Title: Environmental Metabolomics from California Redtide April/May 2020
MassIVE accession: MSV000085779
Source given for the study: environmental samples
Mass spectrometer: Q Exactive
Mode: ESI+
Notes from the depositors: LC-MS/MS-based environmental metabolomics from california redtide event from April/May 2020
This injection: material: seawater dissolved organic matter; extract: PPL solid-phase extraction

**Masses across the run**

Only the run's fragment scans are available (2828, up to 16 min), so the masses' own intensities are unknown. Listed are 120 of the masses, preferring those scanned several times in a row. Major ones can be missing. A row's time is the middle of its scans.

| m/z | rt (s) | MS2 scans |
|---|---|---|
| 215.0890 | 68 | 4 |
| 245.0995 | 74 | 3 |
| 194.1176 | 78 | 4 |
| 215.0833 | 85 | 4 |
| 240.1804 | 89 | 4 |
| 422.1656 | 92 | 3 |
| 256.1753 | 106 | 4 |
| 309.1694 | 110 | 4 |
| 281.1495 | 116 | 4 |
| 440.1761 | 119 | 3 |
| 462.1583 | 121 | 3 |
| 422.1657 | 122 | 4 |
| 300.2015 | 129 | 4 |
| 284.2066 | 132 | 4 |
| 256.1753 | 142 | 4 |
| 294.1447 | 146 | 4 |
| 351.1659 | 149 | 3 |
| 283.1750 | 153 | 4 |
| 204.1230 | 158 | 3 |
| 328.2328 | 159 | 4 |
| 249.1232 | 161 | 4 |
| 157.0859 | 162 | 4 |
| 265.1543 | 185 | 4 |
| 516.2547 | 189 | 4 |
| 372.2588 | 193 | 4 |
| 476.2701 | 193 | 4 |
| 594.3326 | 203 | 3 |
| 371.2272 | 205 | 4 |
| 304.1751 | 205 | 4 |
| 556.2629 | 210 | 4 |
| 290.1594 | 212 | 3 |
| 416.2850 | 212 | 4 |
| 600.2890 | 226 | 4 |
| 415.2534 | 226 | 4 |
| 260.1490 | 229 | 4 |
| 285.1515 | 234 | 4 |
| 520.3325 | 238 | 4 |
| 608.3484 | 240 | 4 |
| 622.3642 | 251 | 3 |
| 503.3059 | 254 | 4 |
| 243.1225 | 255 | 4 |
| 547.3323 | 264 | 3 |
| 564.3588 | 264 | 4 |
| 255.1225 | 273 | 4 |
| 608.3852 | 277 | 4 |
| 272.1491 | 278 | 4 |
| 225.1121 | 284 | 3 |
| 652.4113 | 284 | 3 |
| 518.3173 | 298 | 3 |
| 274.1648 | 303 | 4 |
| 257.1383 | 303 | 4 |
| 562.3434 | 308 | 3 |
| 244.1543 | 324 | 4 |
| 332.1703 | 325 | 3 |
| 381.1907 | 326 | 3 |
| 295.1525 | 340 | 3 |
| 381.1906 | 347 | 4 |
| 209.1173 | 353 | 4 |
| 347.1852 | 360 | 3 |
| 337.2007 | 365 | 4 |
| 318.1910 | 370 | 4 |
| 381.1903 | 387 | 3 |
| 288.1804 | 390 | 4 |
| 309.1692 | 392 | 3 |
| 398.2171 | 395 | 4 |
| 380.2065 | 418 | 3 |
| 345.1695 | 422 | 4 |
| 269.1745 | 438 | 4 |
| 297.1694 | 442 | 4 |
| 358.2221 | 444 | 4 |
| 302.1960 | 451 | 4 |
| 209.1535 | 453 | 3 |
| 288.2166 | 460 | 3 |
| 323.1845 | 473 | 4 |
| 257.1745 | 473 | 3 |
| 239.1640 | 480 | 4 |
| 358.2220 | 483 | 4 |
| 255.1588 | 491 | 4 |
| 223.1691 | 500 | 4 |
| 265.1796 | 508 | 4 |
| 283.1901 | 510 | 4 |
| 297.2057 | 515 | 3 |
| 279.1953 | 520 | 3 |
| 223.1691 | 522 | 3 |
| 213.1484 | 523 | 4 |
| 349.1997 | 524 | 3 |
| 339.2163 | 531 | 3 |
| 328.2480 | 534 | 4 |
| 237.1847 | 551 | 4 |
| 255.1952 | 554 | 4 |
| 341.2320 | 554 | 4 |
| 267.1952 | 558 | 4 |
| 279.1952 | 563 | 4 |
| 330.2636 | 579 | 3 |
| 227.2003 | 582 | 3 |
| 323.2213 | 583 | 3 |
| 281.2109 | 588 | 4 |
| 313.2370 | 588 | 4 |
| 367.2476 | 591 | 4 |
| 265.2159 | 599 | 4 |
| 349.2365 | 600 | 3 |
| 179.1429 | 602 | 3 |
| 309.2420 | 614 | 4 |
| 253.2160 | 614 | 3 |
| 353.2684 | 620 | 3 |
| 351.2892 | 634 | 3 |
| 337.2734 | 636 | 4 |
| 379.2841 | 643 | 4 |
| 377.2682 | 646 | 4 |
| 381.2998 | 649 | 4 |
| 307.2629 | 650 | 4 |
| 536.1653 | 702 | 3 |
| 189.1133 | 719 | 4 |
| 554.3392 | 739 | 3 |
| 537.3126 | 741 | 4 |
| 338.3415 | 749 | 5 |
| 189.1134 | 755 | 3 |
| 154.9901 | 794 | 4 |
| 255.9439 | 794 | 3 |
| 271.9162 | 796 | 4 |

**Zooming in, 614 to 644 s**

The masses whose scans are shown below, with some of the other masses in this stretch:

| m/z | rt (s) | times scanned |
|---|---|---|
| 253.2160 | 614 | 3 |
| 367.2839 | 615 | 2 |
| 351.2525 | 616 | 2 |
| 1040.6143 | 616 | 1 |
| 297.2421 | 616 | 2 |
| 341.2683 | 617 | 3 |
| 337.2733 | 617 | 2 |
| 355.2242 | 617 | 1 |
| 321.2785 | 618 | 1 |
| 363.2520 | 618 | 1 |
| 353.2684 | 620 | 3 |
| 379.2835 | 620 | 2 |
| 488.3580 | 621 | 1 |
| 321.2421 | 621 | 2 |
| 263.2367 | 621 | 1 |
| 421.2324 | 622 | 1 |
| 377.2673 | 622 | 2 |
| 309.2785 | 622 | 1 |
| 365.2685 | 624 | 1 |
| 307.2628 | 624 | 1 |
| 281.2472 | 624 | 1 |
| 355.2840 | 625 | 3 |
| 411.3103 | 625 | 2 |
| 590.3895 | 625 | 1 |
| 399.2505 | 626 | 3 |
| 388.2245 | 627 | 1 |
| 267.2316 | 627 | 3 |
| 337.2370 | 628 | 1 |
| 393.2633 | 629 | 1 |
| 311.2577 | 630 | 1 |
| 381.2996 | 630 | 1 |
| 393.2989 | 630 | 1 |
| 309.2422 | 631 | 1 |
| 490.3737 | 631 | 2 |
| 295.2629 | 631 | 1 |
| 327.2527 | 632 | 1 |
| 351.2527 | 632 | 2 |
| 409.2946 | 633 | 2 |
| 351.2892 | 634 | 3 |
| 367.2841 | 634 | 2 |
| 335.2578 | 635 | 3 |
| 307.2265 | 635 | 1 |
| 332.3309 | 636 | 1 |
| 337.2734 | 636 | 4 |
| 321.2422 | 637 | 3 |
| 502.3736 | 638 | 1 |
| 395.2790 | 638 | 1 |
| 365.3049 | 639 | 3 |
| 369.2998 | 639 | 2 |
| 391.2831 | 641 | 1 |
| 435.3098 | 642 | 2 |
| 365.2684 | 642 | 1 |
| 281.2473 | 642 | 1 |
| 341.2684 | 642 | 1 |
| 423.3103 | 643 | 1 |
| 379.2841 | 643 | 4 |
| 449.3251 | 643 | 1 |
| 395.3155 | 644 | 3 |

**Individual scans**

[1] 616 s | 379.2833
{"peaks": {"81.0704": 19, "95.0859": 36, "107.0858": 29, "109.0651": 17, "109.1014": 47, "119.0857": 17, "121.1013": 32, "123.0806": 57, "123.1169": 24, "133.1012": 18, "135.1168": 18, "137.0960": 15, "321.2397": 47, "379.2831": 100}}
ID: The ion is C23H39O4+. Confidence 1.00.
Peaks: 81.0704 C6H9+; 95.0859 C7H11+; 107.0858 C8H11+; 109.0651 C7H9O+; 109.1014 C8H13+; 119.0857 C9H11+; 379.2831 precursor

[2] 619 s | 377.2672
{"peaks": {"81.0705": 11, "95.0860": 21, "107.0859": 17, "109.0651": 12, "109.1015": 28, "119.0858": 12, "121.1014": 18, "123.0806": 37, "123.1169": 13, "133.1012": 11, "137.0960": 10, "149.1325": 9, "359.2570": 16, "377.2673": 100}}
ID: Tentative composition C21H38NaO4+. This ion alone may not settle the call. Confidence 0.88.
Peaks: 81.0705 C6H9+; 95.0860 C7H11+; 107.0859 C8H11+; 109.0651 C7H9O+; 109.1015 C8H13+; 119.0858 C9H11+; 149.1325 C11H17+; 359.2570 C21H36NaO3+ (H2O lost); 377.2673 precursor

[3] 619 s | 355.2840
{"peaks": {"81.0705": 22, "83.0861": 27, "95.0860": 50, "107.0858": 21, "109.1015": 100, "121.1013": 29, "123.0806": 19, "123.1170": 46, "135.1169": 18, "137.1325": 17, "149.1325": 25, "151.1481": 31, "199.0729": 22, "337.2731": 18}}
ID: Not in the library, but it fragments like FA 20:2 offset by +46.0055 = +CH2O2. (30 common, 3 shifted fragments) That gives C21H38O4 ([M+H]+). The link is tentative.
Peaks: 81.0705 C6H9+; 83.0861 C6H11+; 95.0860 C7H11+; 107.0858 C8H11+; 109.1015 C8H13+; 137.1325 C10H17+; 149.1325 C11H17+; 151.1481 C11H19+

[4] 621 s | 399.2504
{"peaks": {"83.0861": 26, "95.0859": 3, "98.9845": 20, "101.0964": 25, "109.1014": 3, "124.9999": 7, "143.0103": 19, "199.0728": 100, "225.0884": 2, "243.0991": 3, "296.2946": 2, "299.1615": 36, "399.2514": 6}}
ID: [M+H]+ of Tri(butoxyethyl)phosphate (C18H39O7P); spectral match. CCCCOCCOP(=O)(OCCOCCCC)OCCOCCCC.
Peaks: 83.0861 C6H11+; 98.9845 H4O4P+; 101.0964 C6H13O+ (*CCOCCCC); 124.9999 C2H6O4P+; 143.0103 C2H8O5P+; 199.0728 C6H16O5P+; 225.0884 C8H18O5P+; 243.0991 C8H20O6P+; 399.2514 precursor

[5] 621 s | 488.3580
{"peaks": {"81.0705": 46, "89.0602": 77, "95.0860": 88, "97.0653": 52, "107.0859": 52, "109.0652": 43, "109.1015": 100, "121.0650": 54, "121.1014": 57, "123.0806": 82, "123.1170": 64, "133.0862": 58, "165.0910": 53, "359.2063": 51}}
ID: Tentative composition C26H50NO7+. This spectrum alone may not be enough to confirm it. Confidence 0.68.
Peaks: 81.0705 C6H9+; 95.0860 C7H11+; 97.0653 C6H9O+; 107.0859 C8H11+; 109.0652 C7H9O+; 109.1015 C8H13+; 121.0650 C8H9O+; 165.0910 C10H13O2+; 359.2063 C18H31O7+

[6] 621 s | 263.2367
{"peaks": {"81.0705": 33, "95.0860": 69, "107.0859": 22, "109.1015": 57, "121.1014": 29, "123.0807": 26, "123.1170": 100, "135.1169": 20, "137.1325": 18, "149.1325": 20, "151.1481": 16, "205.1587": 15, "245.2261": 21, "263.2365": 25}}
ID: The ion is C18H31O+. Confidence 0.99.
Peaks: 81.0705 C6H9+; 95.0860 C7H11+; 107.0859 C8H11+; 109.1015 C8H13+; 137.1325 C10H17+; 149.1325 C11H17+; 151.1481 C11H19+; 205.1587 C14H21O+ (C4H10 lost); 245.2261 C18H29+ (H2O lost); 263.2365 precursor

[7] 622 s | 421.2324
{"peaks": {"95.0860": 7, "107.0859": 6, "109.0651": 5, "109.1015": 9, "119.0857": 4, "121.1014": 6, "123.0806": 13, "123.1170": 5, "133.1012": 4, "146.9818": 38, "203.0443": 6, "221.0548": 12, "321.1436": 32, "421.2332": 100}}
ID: Elutes with scan 4, and together they fit one molecule, C18H39O7P, as [M+H]+ there and [M+Na]+ here. [M+Na]+ of C18H39O7P, probably Tri(butoxyethyl)phosphate, CCCCOCCOP(=O)(OCCOCCCC)OCCOCCCC. Confidence 0.78.
Ranked candidates for C18H39O7P [M+Na]+: Tri(butoxyethyl)phosphate, CCCCOCCOP(=O)(OCCOCCCC)OCCOCCCC 0.78; tris(6-hydroxyhexyl) phosphate, O=P(OCCCCCCO)(OCCCCCCO)OCCCCCCO 0.06; tris[2-(2-methylpropoxy)ethyl] phosphate, CC(C)COCCOP(=O)(OCCOCC(C)C)OCCOCC(C)C 0.05; something else 0.11
Peaks: 95.0860 C7H11+; 107.0859 C8H11+; 109.0651 C7H9O+; 109.1015 C8H13+; 119.0857 C9H11+; 146.9818 C2H5NaO4P+; 203.0443 C6H13NaO4P+; 221.0548 C6H15NaO5P+; 321.1436 C12H27NaO6P+; 421.2332 precursor

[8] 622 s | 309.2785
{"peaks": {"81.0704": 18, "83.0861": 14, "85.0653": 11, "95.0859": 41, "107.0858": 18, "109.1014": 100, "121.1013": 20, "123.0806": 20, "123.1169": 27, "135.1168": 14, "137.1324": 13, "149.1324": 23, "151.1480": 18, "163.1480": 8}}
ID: Likely formula C20H36O2 ([M+H]+, ion C20H37O2+). Confidence 0.95.
Peaks: 81.0704 C6H9+; 83.0861 C6H11+; 85.0653 C5H9O+; 95.0859 C7H11+; 107.0858 C8H11+; 109.1014 C8H13+; 137.1324 C10H17+; 149.1324 C11H17+; 151.1480 C11H19+; 163.1480 C12H19+

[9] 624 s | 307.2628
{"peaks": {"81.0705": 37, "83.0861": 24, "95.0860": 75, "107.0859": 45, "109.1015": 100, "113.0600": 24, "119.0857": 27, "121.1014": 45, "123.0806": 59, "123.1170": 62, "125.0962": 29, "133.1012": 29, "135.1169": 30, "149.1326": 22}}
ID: The ion is C20H35O2+. Confidence 1.00.
Peaks: 81.0705 C6H9+; 83.0861 C6H11+; 95.0860 C7H11+; 107.0859 C8H11+; 109.1015 C8H13+; 113.0600 C6H9O2+; 119.0857 C9H11+; 125.0962 C8H13O+; 149.1326 C11H17+

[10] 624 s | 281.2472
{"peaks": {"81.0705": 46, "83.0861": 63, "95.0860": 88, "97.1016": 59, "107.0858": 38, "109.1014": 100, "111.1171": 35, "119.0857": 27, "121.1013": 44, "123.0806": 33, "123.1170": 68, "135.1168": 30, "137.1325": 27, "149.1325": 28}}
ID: The ion is C18H33O2+. Confidence 1.00.
Peaks: 81.0705 C6H9+; 83.0861 C6H11+; 95.0860 C7H11+; 97.1016 C7H13+; 107.0858 C8H11+; 109.1014 C8H13+; 111.1171 C8H15+; 119.0857 C9H11+; 137.1325 C10H17+; 149.1325 C11H17+

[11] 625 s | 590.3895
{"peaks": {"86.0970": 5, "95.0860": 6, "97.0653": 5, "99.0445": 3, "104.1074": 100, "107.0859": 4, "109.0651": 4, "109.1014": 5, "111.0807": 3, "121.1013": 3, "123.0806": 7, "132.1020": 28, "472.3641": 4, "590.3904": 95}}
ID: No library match. Tentative formulas, best first: C30H56NO10+ 0.79. If C30H56NO10+: assigned ions: 472.3641 C26H50NO6+, 109.1014 C8H13+, 97.0653 C6H9O+, 95.0860 C7H11+.

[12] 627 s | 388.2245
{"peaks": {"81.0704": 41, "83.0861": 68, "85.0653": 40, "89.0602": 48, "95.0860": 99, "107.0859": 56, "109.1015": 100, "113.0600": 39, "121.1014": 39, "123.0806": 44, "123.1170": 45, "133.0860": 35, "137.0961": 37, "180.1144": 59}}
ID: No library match. Tentative formulas, best first: C19H35NO5P+ 0.14. Fragments with one fitting formula: 113.0600 C6H9O2+, 109.1015 C8H13+, 107.0859 C8H11+, 95.0860 C7H11+, 89.0602 C4H9O2+, 85.0653 C5H9O+, 83.0861 C6H11+, 81.0704 C6H9+. Possible markers: 89.0602 (polyethylene glycol unit).

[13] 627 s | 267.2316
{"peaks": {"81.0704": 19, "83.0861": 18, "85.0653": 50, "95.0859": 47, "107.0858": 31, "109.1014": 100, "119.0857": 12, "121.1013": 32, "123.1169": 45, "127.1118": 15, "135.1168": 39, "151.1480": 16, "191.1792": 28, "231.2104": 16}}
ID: The ion is C17H31O2+. Confidence 1.00.
Peaks: 81.0704 C6H9+; 83.0861 C6H11+; 85.0653 C5H9O+; 95.0859 C7H11+; 107.0858 C8H11+; 109.1014 C8H13+; 119.0857 C9H11+; 127.1118 C8H15O+; 151.1480 C11H19+; 191.1792 C14H23+ (C3H8O2 lost); 231.2104 C17H27+ (2 H2O lost)

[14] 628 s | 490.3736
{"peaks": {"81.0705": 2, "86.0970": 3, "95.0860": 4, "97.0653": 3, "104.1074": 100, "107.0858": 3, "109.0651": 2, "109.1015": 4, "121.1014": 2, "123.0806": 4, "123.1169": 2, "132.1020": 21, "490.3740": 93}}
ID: Likely LDGCC 16:0, CCCCCCCCCCCCCCCC(=O)OCC(O)COC(OCC[N+](C)(C)C)C(=O)[O-] or a close isomer (C26H51NO7, [M+H]+). Confidence 0.81.
Peaks: 95.0860 C7H11+; 104.1074 C5H14NO+; 109.1015 C8H13+; 132.1020 C6H14NO2+; 490.3740 precursor

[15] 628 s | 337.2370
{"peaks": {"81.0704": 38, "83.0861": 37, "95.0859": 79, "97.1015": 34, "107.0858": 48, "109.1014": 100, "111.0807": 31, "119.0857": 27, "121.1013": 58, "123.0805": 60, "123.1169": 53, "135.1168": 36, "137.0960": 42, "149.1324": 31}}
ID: The ion is C20H33O4+. Confidence 1.00.
Peaks: 81.0704 C6H9+; 83.0861 C6H11+; 95.0859 C7H11+; 97.1015 C7H13+; 107.0858 C8H11+; 109.1014 C8H13+; 111.0807 C7H11O+; 119.0857 C9H11+; 149.1324 C11H17+

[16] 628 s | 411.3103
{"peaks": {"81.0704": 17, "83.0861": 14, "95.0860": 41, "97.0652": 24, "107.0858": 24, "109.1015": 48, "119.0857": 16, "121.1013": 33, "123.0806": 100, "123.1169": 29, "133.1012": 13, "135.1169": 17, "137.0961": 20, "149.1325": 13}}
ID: Likely formula C24H42O5 ([M+H]+, ion C24H43O5+). Confidence 0.85.
Peaks: 81.0704 C6H9+; 83.0861 C6H11+; 95.0860 C7H11+; 97.0652 C6H9O+; 107.0858 C8H11+; 109.1015 C8H13+; 119.0857 C9H11+; 149.1325 C11H17+

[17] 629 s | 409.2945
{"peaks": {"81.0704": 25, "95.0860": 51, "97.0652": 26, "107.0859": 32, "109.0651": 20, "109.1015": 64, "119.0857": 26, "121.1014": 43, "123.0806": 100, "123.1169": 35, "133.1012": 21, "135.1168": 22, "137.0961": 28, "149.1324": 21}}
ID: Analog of MG 18:3; mass difference +56.0262, +C3H4O. (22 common, 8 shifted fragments) Ion C24H41O5+, neutral C24H40O5. The link is tentative.
Peaks: 81.0704 C6H9+; 95.0860 C7H11+; 107.0859 C8H11+; 109.1015 C8H13+; 119.0857 C9H11+; 149.1324 C11H17+

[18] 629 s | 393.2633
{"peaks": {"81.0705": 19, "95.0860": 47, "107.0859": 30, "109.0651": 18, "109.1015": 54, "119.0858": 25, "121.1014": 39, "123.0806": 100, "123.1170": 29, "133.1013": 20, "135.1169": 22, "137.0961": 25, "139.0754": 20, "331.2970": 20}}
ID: The ion is C23H37O5+. This ion alone may not settle the call. Confidence 0.91.
Peaks: 81.0705 C6H9+; 95.0860 C7H11+; 107.0859 C8H11+; 109.0651 C7H9O+; 109.1015 C8H13+; 119.0858 C9H11+; 139.0754 C8H11O2+

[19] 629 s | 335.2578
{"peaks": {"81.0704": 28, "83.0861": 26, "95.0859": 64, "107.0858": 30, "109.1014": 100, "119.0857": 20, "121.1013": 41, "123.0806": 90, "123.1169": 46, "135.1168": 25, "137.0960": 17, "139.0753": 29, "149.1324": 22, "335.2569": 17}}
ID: The ion is C21H35O3+. Confidence 0.98.
Peaks: 81.0704 C6H9+; 83.0861 C6H11+; 95.0859 C7H11+; 107.0858 C8H11+; 109.1014 C8H13+; 119.0857 C9H11+; 139.0753 C8H11O2+; 149.1324 C11H17+; 335.2569 precursor

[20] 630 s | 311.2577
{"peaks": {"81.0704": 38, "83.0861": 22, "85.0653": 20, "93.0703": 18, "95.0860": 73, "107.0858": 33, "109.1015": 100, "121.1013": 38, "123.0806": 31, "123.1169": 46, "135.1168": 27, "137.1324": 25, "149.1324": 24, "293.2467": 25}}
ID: The ion is C19H35O3+. Confidence 1.00.
Peaks: 81.0704 C6H9+; 83.0861 C6H11+; 85.0653 C5H9O+; 93.0703 C7H9+; 95.0860 C7H11+; 107.0858 C8H11+; 109.1015 C8H13+; 137.1324 C10H17+; 149.1324 C11H17+

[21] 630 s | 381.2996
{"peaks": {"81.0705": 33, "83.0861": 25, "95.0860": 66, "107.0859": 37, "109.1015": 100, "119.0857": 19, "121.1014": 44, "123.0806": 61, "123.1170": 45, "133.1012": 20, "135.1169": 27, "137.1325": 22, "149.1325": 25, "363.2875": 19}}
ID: The ion is C23H41O4+. Confidence 1.00.
Peaks: 81.0705 C6H9+; 83.0861 C6H11+; 95.0860 C7H11+; 107.0859 C8H11+; 109.1015 C8H13+; 119.0857 C9H11+; 137.1325 C10H17+; 149.1325 C11H17+

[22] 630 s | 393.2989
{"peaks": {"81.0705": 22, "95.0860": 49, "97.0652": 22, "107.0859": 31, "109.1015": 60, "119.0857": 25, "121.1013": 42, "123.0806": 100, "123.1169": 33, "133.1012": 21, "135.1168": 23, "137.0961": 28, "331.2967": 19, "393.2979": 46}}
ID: The ion is C24H41O4+. Confidence 0.99.
Peaks: 81.0705 C6H9+; 95.0860 C7H11+; 97.0652 C6H9O+; 107.0859 C8H11+; 109.1015 C8H13+; 119.0857 C9H11+; 393.2979 precursor

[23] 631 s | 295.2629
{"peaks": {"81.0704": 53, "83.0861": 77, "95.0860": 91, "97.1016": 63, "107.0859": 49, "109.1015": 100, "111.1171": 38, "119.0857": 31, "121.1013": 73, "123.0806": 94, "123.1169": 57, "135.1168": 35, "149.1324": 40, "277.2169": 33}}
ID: The ion is C19H35O2+. Confidence 1.00.
Peaks: 81.0704 C6H9+; 83.0861 C6H11+; 95.0860 C7H11+; 97.1016 C7H13+; 107.0859 C8H11+; 109.1015 C8H13+; 111.1171 C8H15+; 119.0857 C9H11+; 149.1324 C11H17+

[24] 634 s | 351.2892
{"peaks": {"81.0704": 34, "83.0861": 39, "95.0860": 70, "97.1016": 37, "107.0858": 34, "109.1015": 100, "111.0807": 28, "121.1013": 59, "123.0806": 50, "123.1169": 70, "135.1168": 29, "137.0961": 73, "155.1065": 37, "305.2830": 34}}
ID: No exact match. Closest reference: FA 18:2 ([M+H]+ 281.2475), shifted by +70.0419 (+C4H6O). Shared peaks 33, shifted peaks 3. Formula C22H38O3, [M+H]+. The formula is firmer than the structure.
Peaks: 81.0704 C6H9+; 83.0861 C6H11+; 95.0860 C7H11+; 97.1016 C7H13+; 107.0858 C8H11+; 109.1015 C8H13+; 111.0807 C7H11O+

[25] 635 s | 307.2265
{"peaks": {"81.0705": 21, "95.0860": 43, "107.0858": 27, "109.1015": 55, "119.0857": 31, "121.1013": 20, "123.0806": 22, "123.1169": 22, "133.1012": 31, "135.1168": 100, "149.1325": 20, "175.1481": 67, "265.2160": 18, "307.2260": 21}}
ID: The ion is C19H31O3+. Confidence 1.00.
Peaks: 81.0705 C6H9+; 95.0860 C7H11+; 107.0858 C8H11+; 109.1015 C8H13+; 119.0857 C9H11+; 149.1325 C11H17+; 175.1481 C13H19+; 265.2160 C17H29O2+ (C2H2O lost); 307.2260 precursor

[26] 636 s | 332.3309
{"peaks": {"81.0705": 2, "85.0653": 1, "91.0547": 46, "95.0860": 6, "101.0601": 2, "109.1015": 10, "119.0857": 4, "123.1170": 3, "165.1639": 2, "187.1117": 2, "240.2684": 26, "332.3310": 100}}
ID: The ion is C23H42N+. Confidence 1.00.
Peaks: 81.0705 C6H9+; 91.0547 C7H7+; 95.0860 C7H11+; 109.1015 C8H13+; 119.0857 C9H11+; 165.1639 C12H21+; 240.2684 C16H34N+ (C7H8 lost); 332.3310 precursor

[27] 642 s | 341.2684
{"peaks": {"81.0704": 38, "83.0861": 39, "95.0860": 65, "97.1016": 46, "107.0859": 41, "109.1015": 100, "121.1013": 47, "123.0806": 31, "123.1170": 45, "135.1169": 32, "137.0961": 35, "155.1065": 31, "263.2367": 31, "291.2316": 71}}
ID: Likely formula C20H36O4 ([M+H]+, ion C20H37O4+). Confidence 0.85.
Peaks: 81.0704 C6H9+; 83.0861 C6H11+; 95.0860 C7H11+; 97.1016 C7H13+; 107.0859 C8H11+; 109.1015 C8H13+; 155.1065 C9H15O2+; 263.2367 C18H31O+ (C2H6O3 lost)

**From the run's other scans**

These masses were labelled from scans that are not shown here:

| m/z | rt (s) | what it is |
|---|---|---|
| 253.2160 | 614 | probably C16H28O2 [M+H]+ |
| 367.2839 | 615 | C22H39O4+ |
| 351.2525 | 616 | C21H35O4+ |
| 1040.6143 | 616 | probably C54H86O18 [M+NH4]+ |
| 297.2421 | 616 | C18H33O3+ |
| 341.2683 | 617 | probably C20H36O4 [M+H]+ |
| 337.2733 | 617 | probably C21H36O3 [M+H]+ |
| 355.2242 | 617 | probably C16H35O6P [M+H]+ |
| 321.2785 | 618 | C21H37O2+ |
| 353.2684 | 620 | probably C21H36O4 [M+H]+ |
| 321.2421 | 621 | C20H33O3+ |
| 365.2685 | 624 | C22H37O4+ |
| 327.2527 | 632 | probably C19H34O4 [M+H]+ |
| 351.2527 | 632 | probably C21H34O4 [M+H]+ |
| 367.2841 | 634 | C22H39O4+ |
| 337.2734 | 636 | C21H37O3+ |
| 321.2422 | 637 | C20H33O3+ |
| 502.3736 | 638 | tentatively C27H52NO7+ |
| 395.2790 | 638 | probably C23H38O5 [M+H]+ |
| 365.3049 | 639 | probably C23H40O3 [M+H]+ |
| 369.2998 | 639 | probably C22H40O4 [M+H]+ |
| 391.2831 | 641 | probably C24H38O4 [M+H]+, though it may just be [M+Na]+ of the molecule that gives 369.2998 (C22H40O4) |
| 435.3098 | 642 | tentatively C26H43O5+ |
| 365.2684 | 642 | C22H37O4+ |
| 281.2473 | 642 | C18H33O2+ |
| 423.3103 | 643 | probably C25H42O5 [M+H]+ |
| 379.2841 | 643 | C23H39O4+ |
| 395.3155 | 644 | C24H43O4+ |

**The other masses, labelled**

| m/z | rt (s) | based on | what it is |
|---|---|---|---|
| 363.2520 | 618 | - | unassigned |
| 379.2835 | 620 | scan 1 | C23H39O4+ |
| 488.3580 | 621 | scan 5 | tentatively C26H50NO7+, in a PEG-type series, so probably a contaminant |
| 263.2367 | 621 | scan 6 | C18H31O+ |
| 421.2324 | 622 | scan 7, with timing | probably [M+Na]+ of the molecule that gives 399.2505 (putatively Tri(butoxyethyl)phosphate), usually a lab contaminant |
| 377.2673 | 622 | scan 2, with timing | probably [M+Na]+ of the molecule that gives 355.2840 (C21H38O4) |
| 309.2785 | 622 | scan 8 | probably C20H36O2 [M+H]+ |
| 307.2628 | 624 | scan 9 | C20H35O2+ |
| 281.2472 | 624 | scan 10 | C18H33O2+ |
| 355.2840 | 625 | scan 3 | probably C21H38O4 [M+H]+ |
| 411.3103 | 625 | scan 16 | probably C24H42O5 [M+H]+ |
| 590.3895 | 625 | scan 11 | unassigned |
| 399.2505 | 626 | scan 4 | putatively Tri(butoxyethyl)phosphate, C18H39O7P [M+H]+, usually a lab contaminant |
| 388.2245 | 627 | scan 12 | unassigned |
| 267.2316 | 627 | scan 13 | C17H31O2+ |
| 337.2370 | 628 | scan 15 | C20H33O4+ |
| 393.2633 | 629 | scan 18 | probably C23H37O5+ |
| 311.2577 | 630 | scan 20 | C19H35O3+ |
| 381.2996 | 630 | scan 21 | C23H41O4+ |
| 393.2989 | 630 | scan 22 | C24H41O4+ |
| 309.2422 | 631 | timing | probably [M+H-H2O]+ of the molecule that gives 327.2527 (C19H34O4) |
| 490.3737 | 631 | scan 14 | likely LDGCC 16:0 or an isomer, C26H51NO7 [M+H]+ |
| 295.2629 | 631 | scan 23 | C19H35O2+ |
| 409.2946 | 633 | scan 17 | C24H41O5+ |
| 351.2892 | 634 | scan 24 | probably C22H38O3 [M+H]+ |
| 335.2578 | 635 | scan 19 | C21H35O3+ |
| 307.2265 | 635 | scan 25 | C19H31O3+ |
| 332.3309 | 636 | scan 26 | C23H42N+ |
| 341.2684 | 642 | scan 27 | probably C20H36O4 [M+H]+ |
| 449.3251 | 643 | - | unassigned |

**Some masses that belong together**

- At 625 s, 2 masses probably come from one molecule, C21H38O4: 355.2840 [M+H]+ and 377.2673 [M+Na]+.
- At 626 s, 2 masses probably come from one molecule, putatively Tri(butoxyethyl)phosphate (C18H39O7P), usually a lab contaminant: 399.2505 [M+H]+ and 421.2324 [M+Na]+.
- At 632 s, 2 masses probably come from one molecule, C19H34O4: 327.2527 [M+H]+ and 309.2422 [M+H-H2O]+.